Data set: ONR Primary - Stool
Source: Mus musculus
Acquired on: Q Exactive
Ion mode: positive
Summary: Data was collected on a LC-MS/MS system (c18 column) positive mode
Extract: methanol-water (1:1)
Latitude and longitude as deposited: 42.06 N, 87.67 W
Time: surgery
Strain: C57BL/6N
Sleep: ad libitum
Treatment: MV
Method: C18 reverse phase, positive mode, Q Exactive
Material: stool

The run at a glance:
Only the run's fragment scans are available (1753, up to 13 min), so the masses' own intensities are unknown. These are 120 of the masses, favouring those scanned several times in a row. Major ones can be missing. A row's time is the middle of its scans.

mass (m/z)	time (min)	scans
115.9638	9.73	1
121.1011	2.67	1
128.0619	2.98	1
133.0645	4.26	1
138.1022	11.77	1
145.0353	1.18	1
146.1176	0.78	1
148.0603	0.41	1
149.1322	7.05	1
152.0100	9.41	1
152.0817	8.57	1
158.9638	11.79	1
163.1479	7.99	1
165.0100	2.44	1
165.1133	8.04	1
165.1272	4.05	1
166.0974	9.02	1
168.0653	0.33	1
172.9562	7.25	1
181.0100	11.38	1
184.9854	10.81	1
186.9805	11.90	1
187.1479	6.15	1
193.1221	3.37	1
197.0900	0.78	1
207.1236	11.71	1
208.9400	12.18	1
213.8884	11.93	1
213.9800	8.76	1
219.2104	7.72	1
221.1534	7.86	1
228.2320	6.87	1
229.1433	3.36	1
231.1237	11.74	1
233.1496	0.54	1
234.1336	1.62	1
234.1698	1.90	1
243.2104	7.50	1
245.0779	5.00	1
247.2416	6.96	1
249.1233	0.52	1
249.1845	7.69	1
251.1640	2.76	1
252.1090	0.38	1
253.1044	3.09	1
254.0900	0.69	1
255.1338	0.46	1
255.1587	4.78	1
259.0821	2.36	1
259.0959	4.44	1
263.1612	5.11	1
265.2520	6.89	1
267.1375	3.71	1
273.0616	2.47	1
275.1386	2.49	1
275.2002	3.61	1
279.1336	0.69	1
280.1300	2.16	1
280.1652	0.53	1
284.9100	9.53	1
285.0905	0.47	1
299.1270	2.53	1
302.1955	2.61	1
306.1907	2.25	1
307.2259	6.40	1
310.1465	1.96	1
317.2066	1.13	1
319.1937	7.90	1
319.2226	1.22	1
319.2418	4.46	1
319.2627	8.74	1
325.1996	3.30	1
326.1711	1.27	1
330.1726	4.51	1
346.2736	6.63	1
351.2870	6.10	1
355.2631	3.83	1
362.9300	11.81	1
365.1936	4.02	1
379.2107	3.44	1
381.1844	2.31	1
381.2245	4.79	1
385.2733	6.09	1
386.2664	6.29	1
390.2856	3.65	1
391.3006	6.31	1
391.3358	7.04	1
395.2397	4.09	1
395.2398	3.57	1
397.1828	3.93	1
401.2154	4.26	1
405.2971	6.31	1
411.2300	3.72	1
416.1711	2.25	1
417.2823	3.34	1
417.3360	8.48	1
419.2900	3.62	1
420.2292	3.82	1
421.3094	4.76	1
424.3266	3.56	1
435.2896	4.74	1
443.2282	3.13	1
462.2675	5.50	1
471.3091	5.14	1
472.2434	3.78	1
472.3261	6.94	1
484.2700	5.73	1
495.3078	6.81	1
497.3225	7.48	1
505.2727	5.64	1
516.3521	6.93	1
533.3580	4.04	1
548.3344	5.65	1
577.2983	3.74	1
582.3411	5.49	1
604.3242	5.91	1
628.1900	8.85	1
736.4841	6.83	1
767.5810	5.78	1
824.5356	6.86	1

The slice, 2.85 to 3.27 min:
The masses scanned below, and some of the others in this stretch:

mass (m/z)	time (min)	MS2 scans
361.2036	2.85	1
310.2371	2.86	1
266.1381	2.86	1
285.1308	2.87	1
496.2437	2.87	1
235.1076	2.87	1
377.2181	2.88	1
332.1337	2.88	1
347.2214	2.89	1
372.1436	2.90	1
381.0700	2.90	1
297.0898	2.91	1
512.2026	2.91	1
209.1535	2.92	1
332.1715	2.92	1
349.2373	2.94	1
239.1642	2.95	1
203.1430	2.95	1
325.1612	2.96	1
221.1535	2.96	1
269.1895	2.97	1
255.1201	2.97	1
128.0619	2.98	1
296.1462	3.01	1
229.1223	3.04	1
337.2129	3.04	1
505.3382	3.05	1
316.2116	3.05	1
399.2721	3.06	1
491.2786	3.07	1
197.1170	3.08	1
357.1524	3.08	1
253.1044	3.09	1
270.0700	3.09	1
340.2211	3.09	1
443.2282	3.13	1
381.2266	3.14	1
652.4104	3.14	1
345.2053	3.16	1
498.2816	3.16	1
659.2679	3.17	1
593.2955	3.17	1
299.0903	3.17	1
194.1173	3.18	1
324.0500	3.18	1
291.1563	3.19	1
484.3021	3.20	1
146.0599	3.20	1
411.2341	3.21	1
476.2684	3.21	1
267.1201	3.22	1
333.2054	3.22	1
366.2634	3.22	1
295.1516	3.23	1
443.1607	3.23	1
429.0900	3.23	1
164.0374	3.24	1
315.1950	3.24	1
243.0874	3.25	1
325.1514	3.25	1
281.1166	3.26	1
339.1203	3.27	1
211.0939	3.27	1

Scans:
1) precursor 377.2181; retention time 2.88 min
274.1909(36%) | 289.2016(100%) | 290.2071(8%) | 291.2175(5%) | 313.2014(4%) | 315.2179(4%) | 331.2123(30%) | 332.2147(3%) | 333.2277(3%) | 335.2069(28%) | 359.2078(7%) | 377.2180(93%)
Level 4: C19H28N4O4 | [M+H]+.
Peak formulas, by exact mass:
274.1909 C16H24N3O+
289.2016 C16H25N4O+ (C3H4O3 lost)
291.2175 C16H27N4O+ (C3H2O3 lost)
313.2014 C18H25N4O+ (CH2O2 + H2O lost)
315.2179 C18H27N4O+ (CH2O3 lost)
331.2123 C18H27N4O2+ (CH2O2 lost)
335.2069 C17H27N4O3+ (C2H2O lost)
359.2078 C19H27N4O3+ (H2O lost)
377.2180 C19H29N4O4+ (precursor)

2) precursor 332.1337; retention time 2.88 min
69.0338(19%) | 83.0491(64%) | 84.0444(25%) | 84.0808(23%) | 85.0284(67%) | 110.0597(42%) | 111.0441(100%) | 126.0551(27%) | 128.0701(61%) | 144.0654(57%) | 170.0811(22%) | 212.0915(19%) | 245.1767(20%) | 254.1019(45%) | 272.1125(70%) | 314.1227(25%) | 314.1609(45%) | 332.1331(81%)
The ion is C14H22NO8+. Estimated probability 0.99.
Peak formulas, by exact mass:
69.0338 C4H5O+
83.0491 C5H7O+
84.0444 C4H6NO+
84.0808 C5H10N+
85.0284 C4H5O2+
110.0597 C6H8NO+
111.0441 C6H7O2+
126.0551 C6H8NO2+
128.0701 C6H10NO2+
144.0654 C6H10NO3+
170.0811 C8H12NO3+
212.0915 C10H14NO4+
254.1019 C12H16NO5+ (C2H6O3 lost)
272.1125 C12H18NO6+ (C2H4O2 lost)
314.1227 C14H20NO7+ (H2O lost)
332.1331 C14H22NO8+ (precursor)

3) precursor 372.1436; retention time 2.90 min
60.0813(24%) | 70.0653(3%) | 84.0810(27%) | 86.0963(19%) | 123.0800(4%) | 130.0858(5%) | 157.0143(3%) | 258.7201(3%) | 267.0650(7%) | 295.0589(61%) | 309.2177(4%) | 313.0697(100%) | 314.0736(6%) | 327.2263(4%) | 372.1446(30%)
Formula C20H21NO6 ([M+H]+), rings plus double bonds: 11. No structure assigned.
Peak formulas, by exact mass:
60.0813 C3H10N+
84.0810 C5H10N+
86.0963 C5H12N+
130.0858 C6H12NO2+
267.0650 C16H11O4+
295.0589 C17H11O5+
313.0697 C17H13O6+ (C3H9N lost)
372.1446 C20H22NO6+ (precursor)

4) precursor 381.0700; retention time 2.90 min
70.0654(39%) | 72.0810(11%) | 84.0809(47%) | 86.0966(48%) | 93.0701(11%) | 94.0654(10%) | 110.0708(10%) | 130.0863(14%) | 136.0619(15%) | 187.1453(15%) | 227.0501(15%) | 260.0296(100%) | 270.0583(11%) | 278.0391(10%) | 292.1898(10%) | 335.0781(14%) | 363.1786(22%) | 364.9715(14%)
Fragments with one fitting formula: 136.0619 C5H6N5+, 130.0863 C6H12NO2+, 110.0708 C5H8N3+, 94.0654 C6H8N+, 93.0701 C7H9+, 86.0966 C5H12N+, 84.0809 C5H10N+, 72.0810 C4H10N+, 70.0654 C4H8N+. Commonly read as 86.0966 (leucine or isoleucine immonium), 84.0809 (lysine or pipecolate immonium), 70.0654 (proline immonium), though other structures fit. Tentative formulas, best first: C11H17N4O9S+, score 0.11.

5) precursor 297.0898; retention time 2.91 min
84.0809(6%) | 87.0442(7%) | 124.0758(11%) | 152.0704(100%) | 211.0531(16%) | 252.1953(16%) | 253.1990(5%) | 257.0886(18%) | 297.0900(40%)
Tentative formulas, best first: C13H17N2O4S+, score 0.55. Top candidate: [M+H]+ of C13H16N2O4S. Under C13H17N2O4S+: peaks explained: 211.0531 C9H11N2O2S+, 152.0704 C8H10NO2+, 124.0758 C7H10NO+, 87.0442 C4H7O2+, 84.0809 C5H10N+.

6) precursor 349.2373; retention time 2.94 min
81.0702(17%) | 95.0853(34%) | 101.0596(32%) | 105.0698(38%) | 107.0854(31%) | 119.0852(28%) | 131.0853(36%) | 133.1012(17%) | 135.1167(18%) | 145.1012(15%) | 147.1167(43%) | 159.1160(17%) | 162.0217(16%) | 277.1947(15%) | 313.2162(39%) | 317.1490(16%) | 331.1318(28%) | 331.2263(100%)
Losses from the precursor: H2O to 331.2263, 2 H2O to 313.2162. Fragments with one fitting formula: 147.1167 C11H15+, 145.1012 C11H13+, 135.1167 C10H15+, 133.1012 C10H13+, 131.0853 C10H11+, 119.0852 C9H11+, 107.0854 C8H11+, 105.0698 C8H9+, 101.0596 C5H9O2+, 95.0853 C7H11+, 81.0702 C6H9+.

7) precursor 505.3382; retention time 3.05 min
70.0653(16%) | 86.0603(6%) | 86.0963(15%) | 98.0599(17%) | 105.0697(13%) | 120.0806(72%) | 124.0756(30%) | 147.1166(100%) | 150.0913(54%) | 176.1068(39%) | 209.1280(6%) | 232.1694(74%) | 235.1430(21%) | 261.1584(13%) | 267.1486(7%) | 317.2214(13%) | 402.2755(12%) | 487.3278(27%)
Losses from the precursor: H2O to 487.3278. Tentative formulas, best first: C27H45N4O5+, score 0.70. Top candidate: [M+H]+ of C27H44N4O5. Under C27H45N4O5+: assigned product ions: 487.3278 C27H43N4O4+, 402.2755 C23H36N3O3+, 317.2214 C19H29N2O2+, 267.1486 C17H19N2O+, 261.1584 C15H21N2O2+, 235.1430 C13H19N2O2+, 232.1694 C15H22NO+, 209.1280 C11H17N2O2+, 176.1068 C11H14NO+, 150.0913 C9H12NO+, 147.1166 C11H15+, 124.0756 C7H10NO+, 120.0806 C8H10N+, 105.0697 C8H9+, 98.0599 C5H8NO+, 86.0963 C5H12N+, 86.0603 C4H8NO+, 70.0653 C4H8N+.

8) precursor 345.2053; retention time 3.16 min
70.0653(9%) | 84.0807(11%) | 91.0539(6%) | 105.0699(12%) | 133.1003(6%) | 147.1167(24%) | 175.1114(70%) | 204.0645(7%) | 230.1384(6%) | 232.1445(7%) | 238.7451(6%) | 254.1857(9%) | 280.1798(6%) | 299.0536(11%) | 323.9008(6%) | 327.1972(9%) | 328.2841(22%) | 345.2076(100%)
Fragments with one fitting formula: 147.1167 C11H15+, 105.0699 C8H9+, 91.0539 C7H7+, 84.0807 C5H10N+, 70.0653 C4H8N+.

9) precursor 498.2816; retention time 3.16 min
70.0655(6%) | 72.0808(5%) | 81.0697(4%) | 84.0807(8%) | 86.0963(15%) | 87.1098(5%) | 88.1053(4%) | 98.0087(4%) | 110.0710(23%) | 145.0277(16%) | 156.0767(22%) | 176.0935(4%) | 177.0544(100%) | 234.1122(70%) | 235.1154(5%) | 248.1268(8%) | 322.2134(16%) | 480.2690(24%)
Fragments with one fitting formula: 156.0767 C6H10N3O2+, 110.0710 C5H8N3+, 86.0963 C5H12N+, 84.0807 C5H10N+, 72.0808 C4H10N+, 70.0655 C4H8N+. Commonly read as 110.0710 (histidine immonium), 86.0963 (leucine or isoleucine immonium), though other structures fit. Tentative formulas, best first: C24H40N3O8+, score 0.10.

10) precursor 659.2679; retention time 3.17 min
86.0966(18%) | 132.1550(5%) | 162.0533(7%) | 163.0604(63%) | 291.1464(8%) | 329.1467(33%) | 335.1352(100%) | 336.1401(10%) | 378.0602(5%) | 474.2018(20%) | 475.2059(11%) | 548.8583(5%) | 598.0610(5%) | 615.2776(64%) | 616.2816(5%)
Ion formula probably C33H40N4NaO9+. Estimated probability 0.74.
Peak formulas, by exact mass:
86.0966 C5H12N+
291.1464 C17H20N2NaO+
329.1467 C16H22N2NaO4+
378.0602 C20H12NO7+
615.2776 C32H40N4NaO7+ (CO2 lost)

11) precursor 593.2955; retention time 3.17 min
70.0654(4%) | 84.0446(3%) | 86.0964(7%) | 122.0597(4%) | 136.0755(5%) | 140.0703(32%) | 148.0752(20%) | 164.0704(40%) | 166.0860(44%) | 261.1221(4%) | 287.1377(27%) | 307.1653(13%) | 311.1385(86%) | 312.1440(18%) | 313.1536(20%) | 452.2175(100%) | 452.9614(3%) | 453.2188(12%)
Ion C32H41N4O7+, likely [M+H]+ of C32H40N4O7; structure open. Estimated probability 0.88. Likely class: Tetrapyrroles and derivatives.
Peak formulas, by exact mass:
86.0964 C5H12N+
136.0755 C8H10NO+
140.0703 C7H10NO2+
148.0752 C9H10NO+
164.0704 C9H10NO2+
166.0860 C9H12NO2+
261.1221 C14H17N2O3+
287.1377 C16H19N2O3+
307.1653 C16H23N2O4+
311.1385 C18H19N2O3+
313.1536 C18H21N2O3+
452.2175 C25H30N3O5+

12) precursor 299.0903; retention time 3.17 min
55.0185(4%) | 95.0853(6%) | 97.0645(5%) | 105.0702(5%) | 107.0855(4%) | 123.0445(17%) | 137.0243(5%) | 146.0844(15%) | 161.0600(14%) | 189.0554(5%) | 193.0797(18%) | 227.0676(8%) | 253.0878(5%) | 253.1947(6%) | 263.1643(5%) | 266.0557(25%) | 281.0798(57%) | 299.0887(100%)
Losses from the precursor: H2O to 281.0798. Fragments with one fitting formula: 123.0445 C7H7O2+, 107.0855 C8H11+, 105.0702 C8H9+, 97.0645 C6H9O+, 95.0853 C7H11+.

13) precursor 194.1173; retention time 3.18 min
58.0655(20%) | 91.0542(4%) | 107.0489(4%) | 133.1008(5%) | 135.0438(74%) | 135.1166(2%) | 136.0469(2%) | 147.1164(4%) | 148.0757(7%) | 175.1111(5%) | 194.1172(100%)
[M]+ of C11H16NO2; a weak lead is (4-carboxyphenyl)methyl-trimethylazanium, C[N+](C)(C)Cc1ccc(C(=O)O)cc1 or something close to it. Estimated probability 0.51.
Structure candidates for C11H16NO2 [M]+, most likely first:
48% (4-carboxyphenyl)methyl-trimethylazanium, C[N+](C)(C)Cc1ccc(C(=O)O)cc1
6% (3-carboxyphenyl)methyl-trimethylazanium, C[N+](C)(C)Cc1cccc(C(=O)O)c1
46% something else
Peak formulas, by exact mass:
58.0655 C3H8N+
91.0542 C7H7+
107.0489 C7H7O+ (C4H9NO lost)
133.1008 C10H13+ (CH3NO2 lost)
135.0438 C8H7O2+ (C3H9N lost)
148.0757 C9H10NO+ (C2H6O lost)
194.1172 C11H16NO2+ (precursor)

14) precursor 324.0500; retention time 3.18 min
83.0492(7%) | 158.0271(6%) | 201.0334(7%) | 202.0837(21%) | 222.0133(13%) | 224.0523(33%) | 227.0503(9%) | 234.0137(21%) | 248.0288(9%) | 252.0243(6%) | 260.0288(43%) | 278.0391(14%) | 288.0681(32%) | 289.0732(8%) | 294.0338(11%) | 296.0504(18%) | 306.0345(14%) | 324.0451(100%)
Fragments with one fitting formula: 83.0492 C5H7O+.

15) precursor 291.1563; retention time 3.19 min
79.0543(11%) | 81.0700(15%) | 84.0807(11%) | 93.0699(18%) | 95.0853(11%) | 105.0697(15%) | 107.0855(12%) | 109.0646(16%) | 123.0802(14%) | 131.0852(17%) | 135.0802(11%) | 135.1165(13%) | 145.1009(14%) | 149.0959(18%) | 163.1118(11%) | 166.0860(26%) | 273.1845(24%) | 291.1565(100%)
Fragments with one fitting formula: 163.1118 C11H15O+, 149.0959 C10H13O+, 135.1165 C10H15+, 135.0802 C9H11O+, 123.0802 C8H11O+, 109.0646 C7H9O+, 107.0855 C8H11+, 105.0697 C8H9+, 95.0853 C7H11+, 93.0699 C7H9+, 84.0807 C5H10N+, 81.0700 C6H9+, 79.0543 C6H7+. Commonly read as 84.0807 (lysine or pipecolate immonium), though other structures fit.

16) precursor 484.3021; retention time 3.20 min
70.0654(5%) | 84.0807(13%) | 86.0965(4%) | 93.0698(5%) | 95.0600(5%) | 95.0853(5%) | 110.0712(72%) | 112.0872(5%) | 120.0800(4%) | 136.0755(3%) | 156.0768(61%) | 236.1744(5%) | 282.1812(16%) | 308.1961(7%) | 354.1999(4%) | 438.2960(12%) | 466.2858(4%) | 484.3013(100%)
Ion formula probably C24H42N3O7+. Estimated probability 0.62.
Peak formulas, by exact mass:
70.0654 C4H8N+
84.0807 C5H10N+
86.0965 C5H12N+
93.0698 C7H9+
95.0600 C5H7N2+
95.0853 C7H11+
110.0712 C5H8N3+
112.0872 C5H10N3+
120.0800 C8H10N+
136.0755 C8H10NO+
156.0768 C6H10N3O2+
282.1812 C14H24N3O3+
308.1961 C16H26N3O3+
438.2960 C23H40N3O5+ (CH2O2 lost)
484.3013 C24H42N3O7+ (precursor)

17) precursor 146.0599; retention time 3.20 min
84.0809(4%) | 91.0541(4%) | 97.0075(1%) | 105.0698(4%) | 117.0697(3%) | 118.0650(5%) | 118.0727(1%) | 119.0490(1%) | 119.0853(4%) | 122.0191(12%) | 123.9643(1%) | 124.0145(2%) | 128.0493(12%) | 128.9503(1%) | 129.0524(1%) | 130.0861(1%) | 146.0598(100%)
The ion is C9H8NO+.

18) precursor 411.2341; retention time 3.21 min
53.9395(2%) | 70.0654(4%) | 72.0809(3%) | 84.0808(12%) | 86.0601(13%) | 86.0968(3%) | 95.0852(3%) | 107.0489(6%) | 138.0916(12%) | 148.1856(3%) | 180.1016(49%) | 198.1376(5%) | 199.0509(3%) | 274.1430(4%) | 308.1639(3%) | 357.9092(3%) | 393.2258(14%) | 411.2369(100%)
Fragments with one fitting formula: 138.0916 C8H12NO+, 107.0489 C7H7O+, 95.0852 C7H11+, 86.0968 C5H12N+, 86.0601 C4H8NO+, 84.0808 C5H10N+, 72.0809 C4H10N+, 70.0654 C4H8N+. Commonly read as 84.0808 (lysine or pipecolate immonium), though other structures fit.

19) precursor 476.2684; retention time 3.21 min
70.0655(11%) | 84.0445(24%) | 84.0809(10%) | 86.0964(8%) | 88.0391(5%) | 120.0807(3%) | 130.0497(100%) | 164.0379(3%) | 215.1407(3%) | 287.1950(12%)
Fragments with one fitting formula: 130.0497 C5H8NO3+, 88.0391 C3H6NO2+, 86.0964 C5H12N+, 84.0809 C5H10N+, 84.0445 C4H6NO+, 70.0655 C4H8N+. Commonly read as 84.0445 (glutamate or glutamine fragment), though other structures fit.

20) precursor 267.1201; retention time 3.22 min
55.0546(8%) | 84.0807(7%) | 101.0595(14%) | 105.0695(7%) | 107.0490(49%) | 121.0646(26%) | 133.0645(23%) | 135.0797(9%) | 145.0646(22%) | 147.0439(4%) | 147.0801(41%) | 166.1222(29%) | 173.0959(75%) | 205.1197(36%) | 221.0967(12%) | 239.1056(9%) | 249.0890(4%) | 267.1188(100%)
Ion formula probably C12H20NaO5+. Another ion of the same compound would help confirm this. Estimated probability 0.85.
Peak formulas, by exact mass:
55.0546 C4H7+
101.0595 C5H9O2+
105.0695 C8H9+
107.0490 C7H7O+
121.0646 C8H9O+
133.0645 C9H9O+
135.0797 C9H11O+
145.0646 C10H9O+
147.0439 C9H7O2+
147.0801 C10H11O+
173.0959 C12H13O+
205.1197 C11H18NaO2+ (CH2O3 lost)
267.1188 C12H20NaO5+ (precursor)

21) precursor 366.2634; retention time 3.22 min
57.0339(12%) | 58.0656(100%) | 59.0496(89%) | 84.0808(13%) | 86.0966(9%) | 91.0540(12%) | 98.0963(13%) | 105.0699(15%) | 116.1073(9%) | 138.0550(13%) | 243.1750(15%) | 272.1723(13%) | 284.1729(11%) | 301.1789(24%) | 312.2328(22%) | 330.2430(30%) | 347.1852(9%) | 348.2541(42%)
Ion C21H36NO4+, likely [M+H]+ of C21H35NO4; structure open. Estimated probability 0.76.
Structure candidates for C21H35NO4 [M+H]+, most likely first:
9% CCCCCC(O)C=CC1C(O)CC2CC(=COCC(=O)N(C)C)CC21
5% C=CCN(CC=C)C(=O)CC1C(O)CCC2C(C)(CO)C(O)CCC12C
86% something else
Peak formulas, by exact mass:
57.0339 C3H5O+
58.0656 C3H8N+
59.0496 C3H7O+
84.0808 C5H10N+
86.0966 C5H12N+
91.0540 C7H7+
98.0963 C6H12N+
105.0699 C8H9+
116.1073 C6H14NO+
138.0550 C7H8NO2+
312.2328 C21H30NO+ (3 H2O lost)
330.2430 C21H32NO2+ (2 H2O lost)
348.2541 C21H34NO3+ (H2O lost)

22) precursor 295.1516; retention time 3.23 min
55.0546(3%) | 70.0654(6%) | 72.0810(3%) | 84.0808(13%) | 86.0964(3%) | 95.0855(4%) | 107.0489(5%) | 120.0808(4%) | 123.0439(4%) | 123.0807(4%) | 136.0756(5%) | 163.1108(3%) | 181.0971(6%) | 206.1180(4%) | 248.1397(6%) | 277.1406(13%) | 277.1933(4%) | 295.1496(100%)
Losses from the precursor: H2O to 277.1406, C5H8O4 to 163.1108. Fragments with one fitting formula: 136.0756 C8H10NO+, 123.0807 C8H11O+, 120.0808 C8H10N+, 95.0855 C7H11+, 86.0964 C5H12N+, 84.0808 C5H10N+, 72.0810 C4H10N+, 70.0654 C4H8N+, 55.0546 C4H7+. Commonly read as 136.0756 (tyrosine immonium), 120.0808 (phenylalanine immonium), 86.0964 (leucine or isoleucine immonium), though other structures fit.

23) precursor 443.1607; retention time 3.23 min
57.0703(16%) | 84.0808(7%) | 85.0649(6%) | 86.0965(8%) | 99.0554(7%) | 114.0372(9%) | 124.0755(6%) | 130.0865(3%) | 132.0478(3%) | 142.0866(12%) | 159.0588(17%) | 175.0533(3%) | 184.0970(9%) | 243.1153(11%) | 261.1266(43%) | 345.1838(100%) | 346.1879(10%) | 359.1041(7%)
Ion C16H32N2O8PS+, likely [M+H]+ of C16H31N2O8PS; structure open. Estimated probability 0.92. Likely class: Carboxylic acids and derivatives.
Peak formulas, by exact mass:
57.0703 C4H9+
84.0808 C5H10N+
85.0649 C5H9O+
86.0965 C5H12N+
99.0554 C4H7N2O+
114.0372 C5H8NS+
124.0755 C7H10NO+
142.0866 C7H12NO2+
159.0588 C6H11N2OS+
184.0970 C9H14NO3+
243.1153 C11H19N2O2S+
261.1266 C11H21N2O3S+
345.1838 C16H29N2O4S+ (H3PO4 lost)
359.1041 C11H24N2O7PS+ (C5H8O lost)

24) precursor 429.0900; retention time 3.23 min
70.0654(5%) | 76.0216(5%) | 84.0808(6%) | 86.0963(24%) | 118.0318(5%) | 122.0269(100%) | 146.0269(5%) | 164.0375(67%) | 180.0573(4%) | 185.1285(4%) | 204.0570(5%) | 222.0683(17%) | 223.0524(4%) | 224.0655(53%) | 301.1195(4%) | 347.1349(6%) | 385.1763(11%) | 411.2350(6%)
Fragments with one fitting formula: 86.0963 C5H12N+, 84.0808 C5H10N+, 70.0654 C4H8N+. Commonly read as 86.0963 (leucine or isoleucine immonium), though other structures fit.

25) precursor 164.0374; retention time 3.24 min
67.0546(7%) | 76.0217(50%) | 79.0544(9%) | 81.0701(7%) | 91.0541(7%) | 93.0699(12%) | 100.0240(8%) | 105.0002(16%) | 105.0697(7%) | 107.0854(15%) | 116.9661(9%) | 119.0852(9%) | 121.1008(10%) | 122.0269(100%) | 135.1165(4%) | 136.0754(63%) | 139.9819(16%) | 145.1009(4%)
[M+H]+ of C5H9NO3S; best candidate, uncertain: N-acetyl-l-cysteine, CC(=O)NC(CS)C(=O)O. Estimated probability 0.54. Likely class: Carboxylic acids and derivatives.
Structure candidates for C5H9NO3S [M+H]+, most likely first:
54% N-acetyl-l-cysteine, CC(=O)NC(CS)C(=O)O
46% something else
Peak formulas, by exact mass:
67.0546 C5H7+ (H3NO3S lost)
76.0217 C2H6NS+ (C3H4O3 lost)
105.0002 C3H5O2S+ (C2H5NO lost)
122.0269 C3H8NO2S+ (C2H2O lost)

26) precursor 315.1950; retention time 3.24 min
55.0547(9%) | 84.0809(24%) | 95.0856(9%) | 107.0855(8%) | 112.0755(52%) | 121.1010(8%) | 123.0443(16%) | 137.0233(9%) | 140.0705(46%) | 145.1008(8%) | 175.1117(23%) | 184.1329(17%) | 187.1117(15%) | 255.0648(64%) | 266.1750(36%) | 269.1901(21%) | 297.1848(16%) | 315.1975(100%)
Losses from the precursor: H2O to 297.1848, CH2O2 to 269.1901. Fragments with one fitting formula: 145.1008 C11H13+, 123.0443 C7H7O2+, 121.1010 C9H13+, 112.0755 C6H10NO+, 107.0855 C8H11+, 95.0856 C7H11+, 84.0809 C5H10N+, 55.0547 C4H7+. Commonly read as 84.0809 (lysine or pipecolate immonium), though other structures fit.

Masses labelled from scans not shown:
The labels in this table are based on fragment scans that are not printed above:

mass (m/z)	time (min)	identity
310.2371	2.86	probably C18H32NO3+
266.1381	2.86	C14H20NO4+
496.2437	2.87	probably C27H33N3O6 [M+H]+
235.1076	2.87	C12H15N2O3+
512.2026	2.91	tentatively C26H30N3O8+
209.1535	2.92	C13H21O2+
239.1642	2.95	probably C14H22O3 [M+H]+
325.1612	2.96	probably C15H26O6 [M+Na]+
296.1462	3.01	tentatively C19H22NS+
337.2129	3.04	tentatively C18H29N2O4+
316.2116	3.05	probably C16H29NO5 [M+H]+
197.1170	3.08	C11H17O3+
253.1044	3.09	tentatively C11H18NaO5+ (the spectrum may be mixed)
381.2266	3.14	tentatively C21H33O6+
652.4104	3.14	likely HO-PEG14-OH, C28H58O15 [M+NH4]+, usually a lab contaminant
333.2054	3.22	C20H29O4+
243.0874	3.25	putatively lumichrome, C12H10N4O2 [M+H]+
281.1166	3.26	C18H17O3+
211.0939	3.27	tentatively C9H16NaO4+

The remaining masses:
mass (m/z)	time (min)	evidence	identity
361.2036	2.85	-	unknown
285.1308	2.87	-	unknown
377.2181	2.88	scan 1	probably C19H28N4O4 [M+H]+
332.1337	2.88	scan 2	C14H22NO8+
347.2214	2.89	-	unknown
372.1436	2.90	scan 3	probably C20H21NO6 [M+H]+
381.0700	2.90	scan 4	unknown
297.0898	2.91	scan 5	unknown
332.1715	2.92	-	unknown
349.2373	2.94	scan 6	unknown
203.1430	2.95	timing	probably [M+H-2H2O]+ of the molecule that gives 239.1642 (C14H22O3)
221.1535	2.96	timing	probably [M+H-H2O]+ of the molecule that gives 239.1642 (C14H22O3)
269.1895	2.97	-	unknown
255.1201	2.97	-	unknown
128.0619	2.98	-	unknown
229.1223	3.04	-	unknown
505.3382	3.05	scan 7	unknown
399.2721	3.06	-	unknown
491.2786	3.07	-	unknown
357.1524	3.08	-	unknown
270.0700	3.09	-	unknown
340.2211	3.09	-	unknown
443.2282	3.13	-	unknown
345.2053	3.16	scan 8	unknown
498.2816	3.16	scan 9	unknown
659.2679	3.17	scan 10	tentatively C33H40N4NaO9+
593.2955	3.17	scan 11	probably C32H40N4O7 [M+H]+
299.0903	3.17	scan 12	unknown
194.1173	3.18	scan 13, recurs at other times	tentatively (4-carboxyphenyl)methyl-trimethylazanium or an isomer, C11H16NO2 [M]+, usually a lab contaminant (perhaps background, or a peak's tail)
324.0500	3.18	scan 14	unknown
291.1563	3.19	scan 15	unknown
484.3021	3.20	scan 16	tentatively C24H42N3O7+
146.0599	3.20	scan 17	probably C9H8NO+
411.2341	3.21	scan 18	unknown
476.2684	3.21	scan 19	unknown
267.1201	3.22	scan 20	tentatively C12H20NaO5+
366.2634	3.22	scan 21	probably C21H35NO4 [M+H]+
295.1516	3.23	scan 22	unknown
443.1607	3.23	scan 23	probably C16H31N2O8PS [M+H]+
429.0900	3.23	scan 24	unknown
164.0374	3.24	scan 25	tentatively N-acetyl-l-cysteine, C5H9NO3S [M+H]+
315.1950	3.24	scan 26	unknown
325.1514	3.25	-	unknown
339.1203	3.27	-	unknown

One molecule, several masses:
- At 2.95 min, 3 masses probably come from one molecule, C14H22O3: 239.1642 [M+H]+, 221.1535 [M+H-H2O]+ and 203.1430 [M+H-2H2O]+.